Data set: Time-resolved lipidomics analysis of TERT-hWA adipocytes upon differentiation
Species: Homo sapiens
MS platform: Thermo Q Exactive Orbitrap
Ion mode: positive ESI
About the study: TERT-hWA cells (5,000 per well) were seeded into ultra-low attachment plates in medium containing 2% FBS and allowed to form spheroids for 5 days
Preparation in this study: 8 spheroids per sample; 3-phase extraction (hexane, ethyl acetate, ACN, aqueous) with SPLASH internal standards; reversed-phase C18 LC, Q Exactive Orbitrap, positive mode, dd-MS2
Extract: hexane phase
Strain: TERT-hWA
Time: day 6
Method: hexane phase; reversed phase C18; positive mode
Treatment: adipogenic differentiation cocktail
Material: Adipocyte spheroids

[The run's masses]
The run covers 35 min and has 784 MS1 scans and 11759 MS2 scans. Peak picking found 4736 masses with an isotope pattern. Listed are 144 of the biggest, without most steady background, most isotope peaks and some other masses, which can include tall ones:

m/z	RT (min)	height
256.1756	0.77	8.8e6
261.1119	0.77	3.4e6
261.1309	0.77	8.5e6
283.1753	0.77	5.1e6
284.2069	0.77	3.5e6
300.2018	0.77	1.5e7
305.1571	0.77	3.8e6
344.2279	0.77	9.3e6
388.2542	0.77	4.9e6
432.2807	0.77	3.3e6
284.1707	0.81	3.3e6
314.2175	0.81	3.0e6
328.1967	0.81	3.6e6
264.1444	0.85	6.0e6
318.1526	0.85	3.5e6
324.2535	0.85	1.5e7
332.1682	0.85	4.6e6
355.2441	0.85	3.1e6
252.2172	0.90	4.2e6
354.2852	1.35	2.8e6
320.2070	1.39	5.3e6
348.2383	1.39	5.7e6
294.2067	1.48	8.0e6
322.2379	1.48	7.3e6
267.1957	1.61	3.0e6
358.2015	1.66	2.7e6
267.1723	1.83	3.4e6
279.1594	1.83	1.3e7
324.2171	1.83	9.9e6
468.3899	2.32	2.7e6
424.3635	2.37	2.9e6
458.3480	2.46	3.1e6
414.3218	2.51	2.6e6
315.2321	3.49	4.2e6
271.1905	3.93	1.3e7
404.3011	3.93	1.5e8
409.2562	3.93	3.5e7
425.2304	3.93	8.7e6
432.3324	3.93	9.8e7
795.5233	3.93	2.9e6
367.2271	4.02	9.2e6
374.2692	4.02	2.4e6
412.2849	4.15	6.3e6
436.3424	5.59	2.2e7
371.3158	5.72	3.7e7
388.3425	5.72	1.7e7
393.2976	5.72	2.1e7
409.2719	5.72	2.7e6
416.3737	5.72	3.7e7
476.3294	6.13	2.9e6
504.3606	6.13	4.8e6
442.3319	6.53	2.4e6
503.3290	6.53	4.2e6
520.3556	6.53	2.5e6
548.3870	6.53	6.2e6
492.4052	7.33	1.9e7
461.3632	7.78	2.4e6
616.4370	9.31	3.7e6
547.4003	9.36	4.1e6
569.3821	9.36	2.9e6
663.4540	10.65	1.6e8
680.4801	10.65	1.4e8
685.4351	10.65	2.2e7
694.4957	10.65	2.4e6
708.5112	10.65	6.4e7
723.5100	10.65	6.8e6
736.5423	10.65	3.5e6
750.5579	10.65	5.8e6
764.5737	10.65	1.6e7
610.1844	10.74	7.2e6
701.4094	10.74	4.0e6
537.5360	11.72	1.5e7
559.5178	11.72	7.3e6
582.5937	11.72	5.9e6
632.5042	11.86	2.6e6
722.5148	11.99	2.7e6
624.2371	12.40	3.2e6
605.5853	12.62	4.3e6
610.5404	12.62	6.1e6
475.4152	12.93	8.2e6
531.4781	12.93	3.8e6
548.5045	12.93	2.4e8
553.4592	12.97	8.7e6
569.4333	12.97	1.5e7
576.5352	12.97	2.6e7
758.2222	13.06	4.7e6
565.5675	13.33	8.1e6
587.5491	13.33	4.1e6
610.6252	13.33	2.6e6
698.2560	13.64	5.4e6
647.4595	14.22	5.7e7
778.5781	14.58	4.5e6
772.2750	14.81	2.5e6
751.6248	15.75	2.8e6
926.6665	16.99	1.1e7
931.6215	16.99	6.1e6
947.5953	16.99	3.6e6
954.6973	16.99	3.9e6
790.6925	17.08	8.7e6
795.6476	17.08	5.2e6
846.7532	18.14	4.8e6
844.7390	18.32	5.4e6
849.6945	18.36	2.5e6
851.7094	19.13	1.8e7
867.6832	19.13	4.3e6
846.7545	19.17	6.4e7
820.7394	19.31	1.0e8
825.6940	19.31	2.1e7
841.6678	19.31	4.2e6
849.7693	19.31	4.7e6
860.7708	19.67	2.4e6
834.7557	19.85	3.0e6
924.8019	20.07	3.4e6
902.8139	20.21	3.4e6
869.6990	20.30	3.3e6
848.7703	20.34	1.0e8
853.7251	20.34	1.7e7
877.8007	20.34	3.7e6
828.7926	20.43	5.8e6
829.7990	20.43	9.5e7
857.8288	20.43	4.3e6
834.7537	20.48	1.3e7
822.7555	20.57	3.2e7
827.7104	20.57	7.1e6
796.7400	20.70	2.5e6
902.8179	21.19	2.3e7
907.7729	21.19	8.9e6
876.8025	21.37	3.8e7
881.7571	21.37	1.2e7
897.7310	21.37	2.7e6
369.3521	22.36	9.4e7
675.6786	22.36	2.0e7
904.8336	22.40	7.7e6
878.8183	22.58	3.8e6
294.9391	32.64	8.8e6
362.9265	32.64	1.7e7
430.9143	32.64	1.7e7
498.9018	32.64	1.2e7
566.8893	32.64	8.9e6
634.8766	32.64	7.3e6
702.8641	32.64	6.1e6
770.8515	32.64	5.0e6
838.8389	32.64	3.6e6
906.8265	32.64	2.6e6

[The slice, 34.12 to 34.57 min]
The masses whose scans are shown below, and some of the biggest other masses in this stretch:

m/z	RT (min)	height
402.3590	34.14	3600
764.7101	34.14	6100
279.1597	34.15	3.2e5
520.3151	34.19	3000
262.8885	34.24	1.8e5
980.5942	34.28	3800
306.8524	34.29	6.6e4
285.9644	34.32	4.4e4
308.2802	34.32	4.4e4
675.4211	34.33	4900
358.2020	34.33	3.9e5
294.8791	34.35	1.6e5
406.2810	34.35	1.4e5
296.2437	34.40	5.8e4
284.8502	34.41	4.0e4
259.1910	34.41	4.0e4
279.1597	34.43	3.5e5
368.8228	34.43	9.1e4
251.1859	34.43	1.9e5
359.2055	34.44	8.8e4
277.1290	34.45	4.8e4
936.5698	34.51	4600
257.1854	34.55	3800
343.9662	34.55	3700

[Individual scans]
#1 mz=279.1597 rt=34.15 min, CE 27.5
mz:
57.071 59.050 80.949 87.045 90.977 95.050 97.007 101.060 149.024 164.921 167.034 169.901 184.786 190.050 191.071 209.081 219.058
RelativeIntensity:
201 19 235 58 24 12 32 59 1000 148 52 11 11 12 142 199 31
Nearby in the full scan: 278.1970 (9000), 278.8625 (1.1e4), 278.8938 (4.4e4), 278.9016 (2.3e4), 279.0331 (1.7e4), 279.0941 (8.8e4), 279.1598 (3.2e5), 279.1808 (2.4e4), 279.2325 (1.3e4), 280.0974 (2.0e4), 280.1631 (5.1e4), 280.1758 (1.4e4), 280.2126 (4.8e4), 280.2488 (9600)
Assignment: C16H23O4+; most likely C16H22O4 as [M+H]+. No structure assigned. (p = 0.94). Likely class: Benzene and substituted derivatives.
Structure candidates for C16H22O4 [M+H]+, most likely first:
2-O-pentan-2-yl 1-O-propyl benzene-1,2-dicarboxylate, CCCOC(=O)c1ccccc1C(=O)OC(C)CCC 0.05
Dibutyl phthalate, CCCCOC(=O)c1ccccc1C(=O)OCCCC 0.04
Diisobutyl phthalate, CC(C)COC(=O)c1ccccc1C(=O)OCC(C)C 0.03
none of these 0.88
Peak assignments:
57.071: C4H9+
87.045: C4H7O2+
101.060: C5H9O2+
149.024: C8H5O3+
167.034: C8H7O4+
191.071: C11H11O3+ (loss of C5H12O)
209.081: C11H13O4+ (loss of C5H10)

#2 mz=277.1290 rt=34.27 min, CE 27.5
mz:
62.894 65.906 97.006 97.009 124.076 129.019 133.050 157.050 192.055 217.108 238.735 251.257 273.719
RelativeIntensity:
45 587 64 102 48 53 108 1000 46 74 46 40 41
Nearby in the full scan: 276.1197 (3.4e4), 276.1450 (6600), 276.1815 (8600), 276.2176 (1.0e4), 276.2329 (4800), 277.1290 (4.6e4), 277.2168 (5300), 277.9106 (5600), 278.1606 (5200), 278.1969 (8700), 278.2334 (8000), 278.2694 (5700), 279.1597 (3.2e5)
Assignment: [M+H]+ of C12H20O7: Triethyl citrate, CCOC(=O)CC(O)(CC(=O)OCC)C(=O)OCC, or an isomer much like it. (p = 0.90). Likely class: Carboxylic acids and derivatives.
Structure candidates for C12H20O7 [M+H]+, most likely first:
Triethyl citrate, CCOC(=O)CC(O)(CC(=O)OCC)C(=O)OCC 0.43
none of these 0.57
Peak assignments:
129.019: C5H5O4+
133.050: C5H9O4+
157.050: C7H9O4+
217.108: C10H17O5+ (loss of C2H4O2)

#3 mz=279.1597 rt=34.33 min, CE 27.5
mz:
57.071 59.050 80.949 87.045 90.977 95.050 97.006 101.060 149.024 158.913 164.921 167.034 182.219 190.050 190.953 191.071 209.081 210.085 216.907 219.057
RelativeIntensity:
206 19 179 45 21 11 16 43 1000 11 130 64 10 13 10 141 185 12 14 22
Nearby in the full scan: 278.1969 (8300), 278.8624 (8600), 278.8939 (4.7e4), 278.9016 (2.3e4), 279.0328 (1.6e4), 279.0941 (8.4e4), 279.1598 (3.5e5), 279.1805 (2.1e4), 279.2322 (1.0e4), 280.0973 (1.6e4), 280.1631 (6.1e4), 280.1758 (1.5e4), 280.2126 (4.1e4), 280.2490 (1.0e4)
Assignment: C16H23O4+; most likely C16H22O4 as [M+H]+. No structure assigned. (p = 0.94). Likely class: Benzene and substituted derivatives.
Structure candidates for C16H22O4 [M+H]+, most likely first:
2-O-pentan-2-yl 1-O-propyl benzene-1,2-dicarboxylate, CCCOC(=O)c1ccccc1C(=O)OC(C)CCC 0.05
Dibutyl phthalate, CCCCOC(=O)c1ccccc1C(=O)OCCCC 0.04
Diisobutyl phthalate, CC(C)COC(=O)c1ccccc1C(=O)OCC(C)C 0.03
none of these 0.88
Peak assignments:
57.071: C4H9+
87.045: C4H7O2+
101.060: C5H9O2+
149.024: C8H5O3+
167.034: C8H7O4+
191.071: C11H11O3+ (loss of C5H12O)
209.081: C11H13O4+ (loss of C5H10)

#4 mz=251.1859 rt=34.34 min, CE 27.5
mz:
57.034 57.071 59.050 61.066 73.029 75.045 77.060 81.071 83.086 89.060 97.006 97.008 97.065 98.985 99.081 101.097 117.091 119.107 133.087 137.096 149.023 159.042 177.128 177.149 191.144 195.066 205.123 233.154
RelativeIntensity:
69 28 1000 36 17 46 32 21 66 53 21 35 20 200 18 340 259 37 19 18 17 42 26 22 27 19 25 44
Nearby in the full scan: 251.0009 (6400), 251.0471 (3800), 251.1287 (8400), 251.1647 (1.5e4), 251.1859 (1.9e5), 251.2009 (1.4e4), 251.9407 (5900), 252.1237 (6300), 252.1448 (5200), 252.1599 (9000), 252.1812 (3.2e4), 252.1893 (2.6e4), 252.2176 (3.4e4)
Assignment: C12H27O5+; most likely C12H26O5 as [M+H]+. No structure assigned. (p = 0.96). Likely class: Organooxygen compounds.
Structure candidates for C12H26O5 [M+H]+, most likely first:
Tetrapropylene glycol, CC(O)COC(C)COC(C)COC(C)CO 0.31
1-[2-[2-(2-hydroxypropoxy)propoxy]propoxy]propan-2-ol, CC(O)COCC(C)OCC(C)OCC(C)O 0.06
3-[3-[3-(3-hydroxypropoxy)propoxy]propoxy]propan-1-ol, OCCCOCCCOCCCOCCCO 0.05
CC(O)COC(C)COCC(C)OCC(C)O 0.03
none of these 0.55
Peak assignments:
57.034: C3H5O+
59.050: C3H7O+
75.045: C3H7O2+
83.086: C6H11+
89.060: C4H9O2+
101.097: C6H13O+
117.091: C6H13O2+

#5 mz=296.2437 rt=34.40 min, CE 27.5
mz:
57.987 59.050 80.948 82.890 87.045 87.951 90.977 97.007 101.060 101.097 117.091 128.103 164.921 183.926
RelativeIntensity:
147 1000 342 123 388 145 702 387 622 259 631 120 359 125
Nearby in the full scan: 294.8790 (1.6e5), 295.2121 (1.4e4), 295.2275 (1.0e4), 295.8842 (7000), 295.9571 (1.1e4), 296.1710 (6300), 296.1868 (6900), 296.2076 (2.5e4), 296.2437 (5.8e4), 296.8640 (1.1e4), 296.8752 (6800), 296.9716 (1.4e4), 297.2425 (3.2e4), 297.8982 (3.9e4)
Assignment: Ion formula probably C14H34NO5+. This spectrum alone may not be enough to confirm it. (p = 0.82) The spectrum may be mixed.
Structure candidates for C14H30O5 [M+NH4]+, most likely first:
1-[2-[2-[2-(2-ethoxyethoxy)ethoxy]ethoxy]ethoxy]butane, CCCCOCCOCCOCCOCCOCC 0.35
none of these 0.65
Peak assignments:
59.050: C3H7O+
87.045: C4H7O2+
101.060: C5H9O2+
101.097: C6H13O+
117.091: C6H13O2+

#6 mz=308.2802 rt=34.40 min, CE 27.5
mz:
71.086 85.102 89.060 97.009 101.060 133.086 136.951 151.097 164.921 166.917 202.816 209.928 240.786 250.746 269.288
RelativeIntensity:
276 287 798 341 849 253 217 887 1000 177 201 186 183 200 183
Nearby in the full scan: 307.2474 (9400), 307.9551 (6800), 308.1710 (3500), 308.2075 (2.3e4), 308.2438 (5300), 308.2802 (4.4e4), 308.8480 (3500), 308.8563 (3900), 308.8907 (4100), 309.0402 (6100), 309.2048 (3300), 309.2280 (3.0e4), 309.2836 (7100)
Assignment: C16H38NO4+; most likely C16H34O4 as [M+NH4]+. No structure assigned. (p = 0.83) Likely class: Organooxygen compounds. The spectrum may be mixed.
Structure candidates for C16H34O4 [M+NH4]+, most likely first:
2-[2-(2-decoxyethoxy)ethoxy]ethanol, CCCCCCCCCCOCCOCCOCCO 0.21
2-[2-(2-decan-2-yloxyethoxy)ethoxy]ethanol, CCCCCCCCC(C)OCCOCCOCCO 0.16
2-[2-[2-(3-methylnonoxy)ethoxy]ethoxy]ethanol, CCCCCCC(C)CCOCCOCCOCCO 0.03
2-[2-(2-decan-3-yloxyethoxy)ethoxy]ethanol, CCCCCCCC(CC)OCCOCCOCCO 0.03
none of these 0.57
Peak assignments:
71.086: C5H11+
85.102: C6H13+
101.060: C5H9O2+
151.097: C6H15O4+

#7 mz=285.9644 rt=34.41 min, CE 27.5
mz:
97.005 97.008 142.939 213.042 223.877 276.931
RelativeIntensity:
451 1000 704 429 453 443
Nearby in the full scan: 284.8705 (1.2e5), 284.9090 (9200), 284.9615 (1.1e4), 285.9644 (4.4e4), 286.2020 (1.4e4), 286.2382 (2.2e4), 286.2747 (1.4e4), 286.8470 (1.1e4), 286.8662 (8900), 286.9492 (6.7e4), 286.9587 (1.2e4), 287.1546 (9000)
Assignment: Reads as inorganic or metal-containing ion. A better scan would help confirm this. (p = 0.78) The spectrum may be mixed.

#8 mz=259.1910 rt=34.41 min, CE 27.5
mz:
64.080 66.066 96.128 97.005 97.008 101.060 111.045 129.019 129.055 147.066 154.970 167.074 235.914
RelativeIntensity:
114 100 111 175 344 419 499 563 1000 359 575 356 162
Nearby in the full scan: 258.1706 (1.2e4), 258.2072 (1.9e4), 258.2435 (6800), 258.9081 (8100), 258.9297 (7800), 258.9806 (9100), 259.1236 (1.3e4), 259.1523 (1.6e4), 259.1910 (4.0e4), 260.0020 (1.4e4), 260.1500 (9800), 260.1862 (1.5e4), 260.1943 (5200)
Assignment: C14H27O4+; most likely C14H26O4 as [M+H]+. No structure assigned. The spectrum may be mixed.

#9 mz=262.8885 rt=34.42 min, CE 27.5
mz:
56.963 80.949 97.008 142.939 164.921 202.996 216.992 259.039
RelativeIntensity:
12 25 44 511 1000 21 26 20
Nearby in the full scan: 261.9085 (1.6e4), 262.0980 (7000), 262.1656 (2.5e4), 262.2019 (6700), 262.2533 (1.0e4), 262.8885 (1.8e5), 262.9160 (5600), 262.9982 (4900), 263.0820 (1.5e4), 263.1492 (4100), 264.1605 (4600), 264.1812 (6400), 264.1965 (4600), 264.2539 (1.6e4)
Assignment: Reads as inorganic or metal-containing ion. (p = 0.80)

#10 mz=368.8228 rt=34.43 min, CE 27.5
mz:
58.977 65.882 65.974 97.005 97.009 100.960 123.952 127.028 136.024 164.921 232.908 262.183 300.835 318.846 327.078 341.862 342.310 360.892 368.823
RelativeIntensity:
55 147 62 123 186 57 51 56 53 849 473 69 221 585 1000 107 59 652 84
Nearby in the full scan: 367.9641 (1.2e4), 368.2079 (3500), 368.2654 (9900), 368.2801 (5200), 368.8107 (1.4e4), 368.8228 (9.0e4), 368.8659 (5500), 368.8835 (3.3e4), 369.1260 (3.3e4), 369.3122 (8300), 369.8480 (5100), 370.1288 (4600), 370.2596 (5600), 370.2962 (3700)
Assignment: Reads as inorganic or metal-containing ion. (p = 0.80) The spectrum may be mixed.

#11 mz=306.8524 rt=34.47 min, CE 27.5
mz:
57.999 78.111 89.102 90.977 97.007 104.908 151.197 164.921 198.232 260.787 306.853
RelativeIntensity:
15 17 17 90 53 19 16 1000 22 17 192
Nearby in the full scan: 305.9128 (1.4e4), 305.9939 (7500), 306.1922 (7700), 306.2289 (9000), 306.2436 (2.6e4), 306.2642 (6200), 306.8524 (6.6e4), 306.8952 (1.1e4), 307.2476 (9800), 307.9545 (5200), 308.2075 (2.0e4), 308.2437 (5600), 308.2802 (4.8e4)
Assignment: Reads as inorganic or metal-containing ion. (p = 0.80)

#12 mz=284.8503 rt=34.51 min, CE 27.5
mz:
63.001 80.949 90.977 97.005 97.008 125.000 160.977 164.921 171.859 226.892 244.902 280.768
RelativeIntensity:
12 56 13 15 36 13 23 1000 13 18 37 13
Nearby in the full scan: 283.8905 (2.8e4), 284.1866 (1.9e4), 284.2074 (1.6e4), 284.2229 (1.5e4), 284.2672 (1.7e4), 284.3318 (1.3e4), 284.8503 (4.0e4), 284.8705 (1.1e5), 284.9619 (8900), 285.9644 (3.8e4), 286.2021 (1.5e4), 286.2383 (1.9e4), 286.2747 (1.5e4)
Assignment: Reads as inorganic or metal-containing ion. (p = 0.80) The spectrum may be mixed.

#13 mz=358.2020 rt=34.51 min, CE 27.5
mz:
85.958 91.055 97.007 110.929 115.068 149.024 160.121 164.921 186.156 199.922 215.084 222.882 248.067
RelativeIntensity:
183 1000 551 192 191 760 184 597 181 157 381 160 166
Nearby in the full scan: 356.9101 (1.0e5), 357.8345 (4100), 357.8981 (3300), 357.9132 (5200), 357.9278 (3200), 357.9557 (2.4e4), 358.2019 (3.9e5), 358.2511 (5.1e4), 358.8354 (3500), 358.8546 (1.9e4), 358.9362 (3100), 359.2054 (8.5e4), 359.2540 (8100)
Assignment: Ion formula probably C21H28NO4+. A better scan would help confirm this. Much of the strong signal is not assigned to this ion.

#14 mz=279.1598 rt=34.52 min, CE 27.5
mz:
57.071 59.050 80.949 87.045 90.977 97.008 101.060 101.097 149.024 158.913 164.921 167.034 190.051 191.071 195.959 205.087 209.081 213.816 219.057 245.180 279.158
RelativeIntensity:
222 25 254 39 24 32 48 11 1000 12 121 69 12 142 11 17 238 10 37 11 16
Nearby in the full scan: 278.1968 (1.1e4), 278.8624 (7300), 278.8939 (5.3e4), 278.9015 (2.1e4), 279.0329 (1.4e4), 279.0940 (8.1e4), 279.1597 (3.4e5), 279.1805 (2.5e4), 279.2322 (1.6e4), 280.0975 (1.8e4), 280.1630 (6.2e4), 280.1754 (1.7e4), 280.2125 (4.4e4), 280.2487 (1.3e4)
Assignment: C16H23O4+; most likely C16H22O4 as [M+H]+. No structure assigned. (p = 0.94). Likely class: Benzene and substituted derivatives.
Structure candidates for C16H22O4 [M+H]+, most likely first:
2-O-pentan-2-yl 1-O-propyl benzene-1,2-dicarboxylate, CCCOC(=O)c1ccccc1C(=O)OC(C)CCC 0.05
Dibutyl phthalate, CCCCOC(=O)c1ccccc1C(=O)OCCCC 0.04
Diisobutyl phthalate, CC(C)COC(=O)c1ccccc1C(=O)OCC(C)C 0.03
none of these 0.88
Peak assignments:
57.071: C4H9+
101.060: C5H9O2+
149.024: C8H5O3+
167.034: C8H7O4+
191.071: C11H11O3+ (loss of C5H12O)
209.081: C11H13O4+ (loss of C5H10)
279.158: precursor

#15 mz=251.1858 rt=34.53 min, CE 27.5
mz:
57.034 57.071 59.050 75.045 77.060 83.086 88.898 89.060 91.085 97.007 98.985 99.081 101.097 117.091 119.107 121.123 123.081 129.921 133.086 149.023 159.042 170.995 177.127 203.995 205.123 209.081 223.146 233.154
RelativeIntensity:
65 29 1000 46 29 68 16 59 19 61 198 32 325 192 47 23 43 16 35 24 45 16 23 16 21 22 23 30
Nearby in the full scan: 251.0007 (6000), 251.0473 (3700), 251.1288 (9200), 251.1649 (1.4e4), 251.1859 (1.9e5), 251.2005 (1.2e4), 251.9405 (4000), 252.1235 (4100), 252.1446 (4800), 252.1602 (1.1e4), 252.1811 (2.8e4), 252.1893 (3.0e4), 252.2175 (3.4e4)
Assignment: C12H27O5+; most likely C12H26O5 as [M+H]+. No structure assigned. (p = 0.97). Likely class: Organooxygen compounds.
Structure candidates for C12H26O5 [M+H]+, most likely first:
Tetrapropylene glycol, CC(O)COC(C)COC(C)COC(C)CO 0.31
1-[2-[2-(2-hydroxypropoxy)propoxy]propoxy]propan-2-ol, CC(O)COCC(C)OCC(C)OCC(C)O 0.06
3-[3-[3-(3-hydroxypropoxy)propoxy]propoxy]propan-1-ol, OCCCOCCCOCCCOCCCO 0.05
CC(O)COC(C)COCC(C)OCC(C)O 0.03
none of these 0.55
Peak assignments:
57.034: C3H5O+
59.050: C3H7O+
75.045: C3H7O2+
83.086: C6H11+
89.060: C4H9O2+
101.097: C6H13O+
117.091: C6H13O2+
119.107: C6H15O2+
123.081: C8H11O+

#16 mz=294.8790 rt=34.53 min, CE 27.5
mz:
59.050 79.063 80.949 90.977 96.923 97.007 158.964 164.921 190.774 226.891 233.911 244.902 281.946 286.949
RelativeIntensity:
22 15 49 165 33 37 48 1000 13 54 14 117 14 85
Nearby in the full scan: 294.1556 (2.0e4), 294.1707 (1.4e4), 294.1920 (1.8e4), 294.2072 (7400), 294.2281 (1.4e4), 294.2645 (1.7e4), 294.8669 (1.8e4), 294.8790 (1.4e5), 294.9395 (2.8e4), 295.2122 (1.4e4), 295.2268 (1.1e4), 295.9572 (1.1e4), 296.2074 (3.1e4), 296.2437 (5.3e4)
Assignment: Reads as inorganic or metal-containing ion. (p = 0.80)

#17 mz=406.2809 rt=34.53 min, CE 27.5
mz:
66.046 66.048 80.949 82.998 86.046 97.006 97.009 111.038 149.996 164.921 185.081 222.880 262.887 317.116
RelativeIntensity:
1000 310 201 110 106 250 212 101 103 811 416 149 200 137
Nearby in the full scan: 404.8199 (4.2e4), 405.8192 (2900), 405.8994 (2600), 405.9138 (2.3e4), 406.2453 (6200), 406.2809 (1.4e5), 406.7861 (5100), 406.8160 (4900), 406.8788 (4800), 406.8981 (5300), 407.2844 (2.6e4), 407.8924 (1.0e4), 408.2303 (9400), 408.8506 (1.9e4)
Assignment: Ion formula probably C20H40NO7+. This spectrum alone may not be enough to confirm it. Much of the strong signal is not assigned to this ion.

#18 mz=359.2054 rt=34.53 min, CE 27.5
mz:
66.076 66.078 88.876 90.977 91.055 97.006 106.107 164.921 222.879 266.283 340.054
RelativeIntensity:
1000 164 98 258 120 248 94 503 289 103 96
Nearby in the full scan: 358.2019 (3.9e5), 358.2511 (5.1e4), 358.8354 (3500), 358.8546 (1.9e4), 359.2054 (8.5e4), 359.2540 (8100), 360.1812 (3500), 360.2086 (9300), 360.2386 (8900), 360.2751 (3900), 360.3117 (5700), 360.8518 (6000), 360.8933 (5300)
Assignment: Ion formula probably C21H28NO4+. The selected precursor is its M+1 isotope peak.

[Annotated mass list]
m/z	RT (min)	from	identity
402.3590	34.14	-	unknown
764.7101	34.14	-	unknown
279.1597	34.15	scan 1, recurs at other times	probably C16H22O4 [M+H]+ (perhaps background, or a peak's tail)
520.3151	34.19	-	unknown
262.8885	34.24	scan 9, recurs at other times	probably an inorganic or metal-containing ion (perhaps background, or a peak's tail)
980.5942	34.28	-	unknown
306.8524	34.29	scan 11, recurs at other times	probably an inorganic or metal-containing ion (perhaps background, or a peak's tail)
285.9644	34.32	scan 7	probably an inorganic or metal-containing ion
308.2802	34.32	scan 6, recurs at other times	probably C16H34O4 [M+NH4]+ (the spectrum may be mixed) (perhaps background, or a peak's tail)
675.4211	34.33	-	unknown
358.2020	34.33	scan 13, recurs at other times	tentatively C21H28NO4+ (the spectrum may be mixed) (perhaps background, or a peak's tail)
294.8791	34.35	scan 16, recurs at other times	probably an inorganic or metal-containing ion (perhaps background, or a peak's tail)
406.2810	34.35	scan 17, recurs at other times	tentatively C20H40NO7+ (the spectrum may be mixed) (perhaps background, or a peak's tail)
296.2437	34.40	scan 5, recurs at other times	tentatively C14H34NO5+ (the spectrum may be mixed) (perhaps background, or a peak's tail)
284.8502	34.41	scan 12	probably an inorganic or metal-containing ion
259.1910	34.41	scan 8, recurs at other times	probably C14H26O4 [M+H]+ (the spectrum may be mixed) (perhaps background, or a peak's tail)
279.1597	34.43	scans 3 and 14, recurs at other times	probably C16H22O4 [M+H]+ (perhaps background, or a peak's tail)
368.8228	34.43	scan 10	probably an inorganic or metal-containing ion
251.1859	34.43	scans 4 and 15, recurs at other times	probably C12H26O5 [M+H]+ (perhaps background, or a peak's tail)
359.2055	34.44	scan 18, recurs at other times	perhaps an isotope peak of C21H28NO4+ (perhaps background, or a peak's tail)
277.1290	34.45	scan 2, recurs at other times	Triethyl citrate or an isomer, C12H20O7 [M+H]+, usually a lab contaminant (perhaps background, or a peak's tail)
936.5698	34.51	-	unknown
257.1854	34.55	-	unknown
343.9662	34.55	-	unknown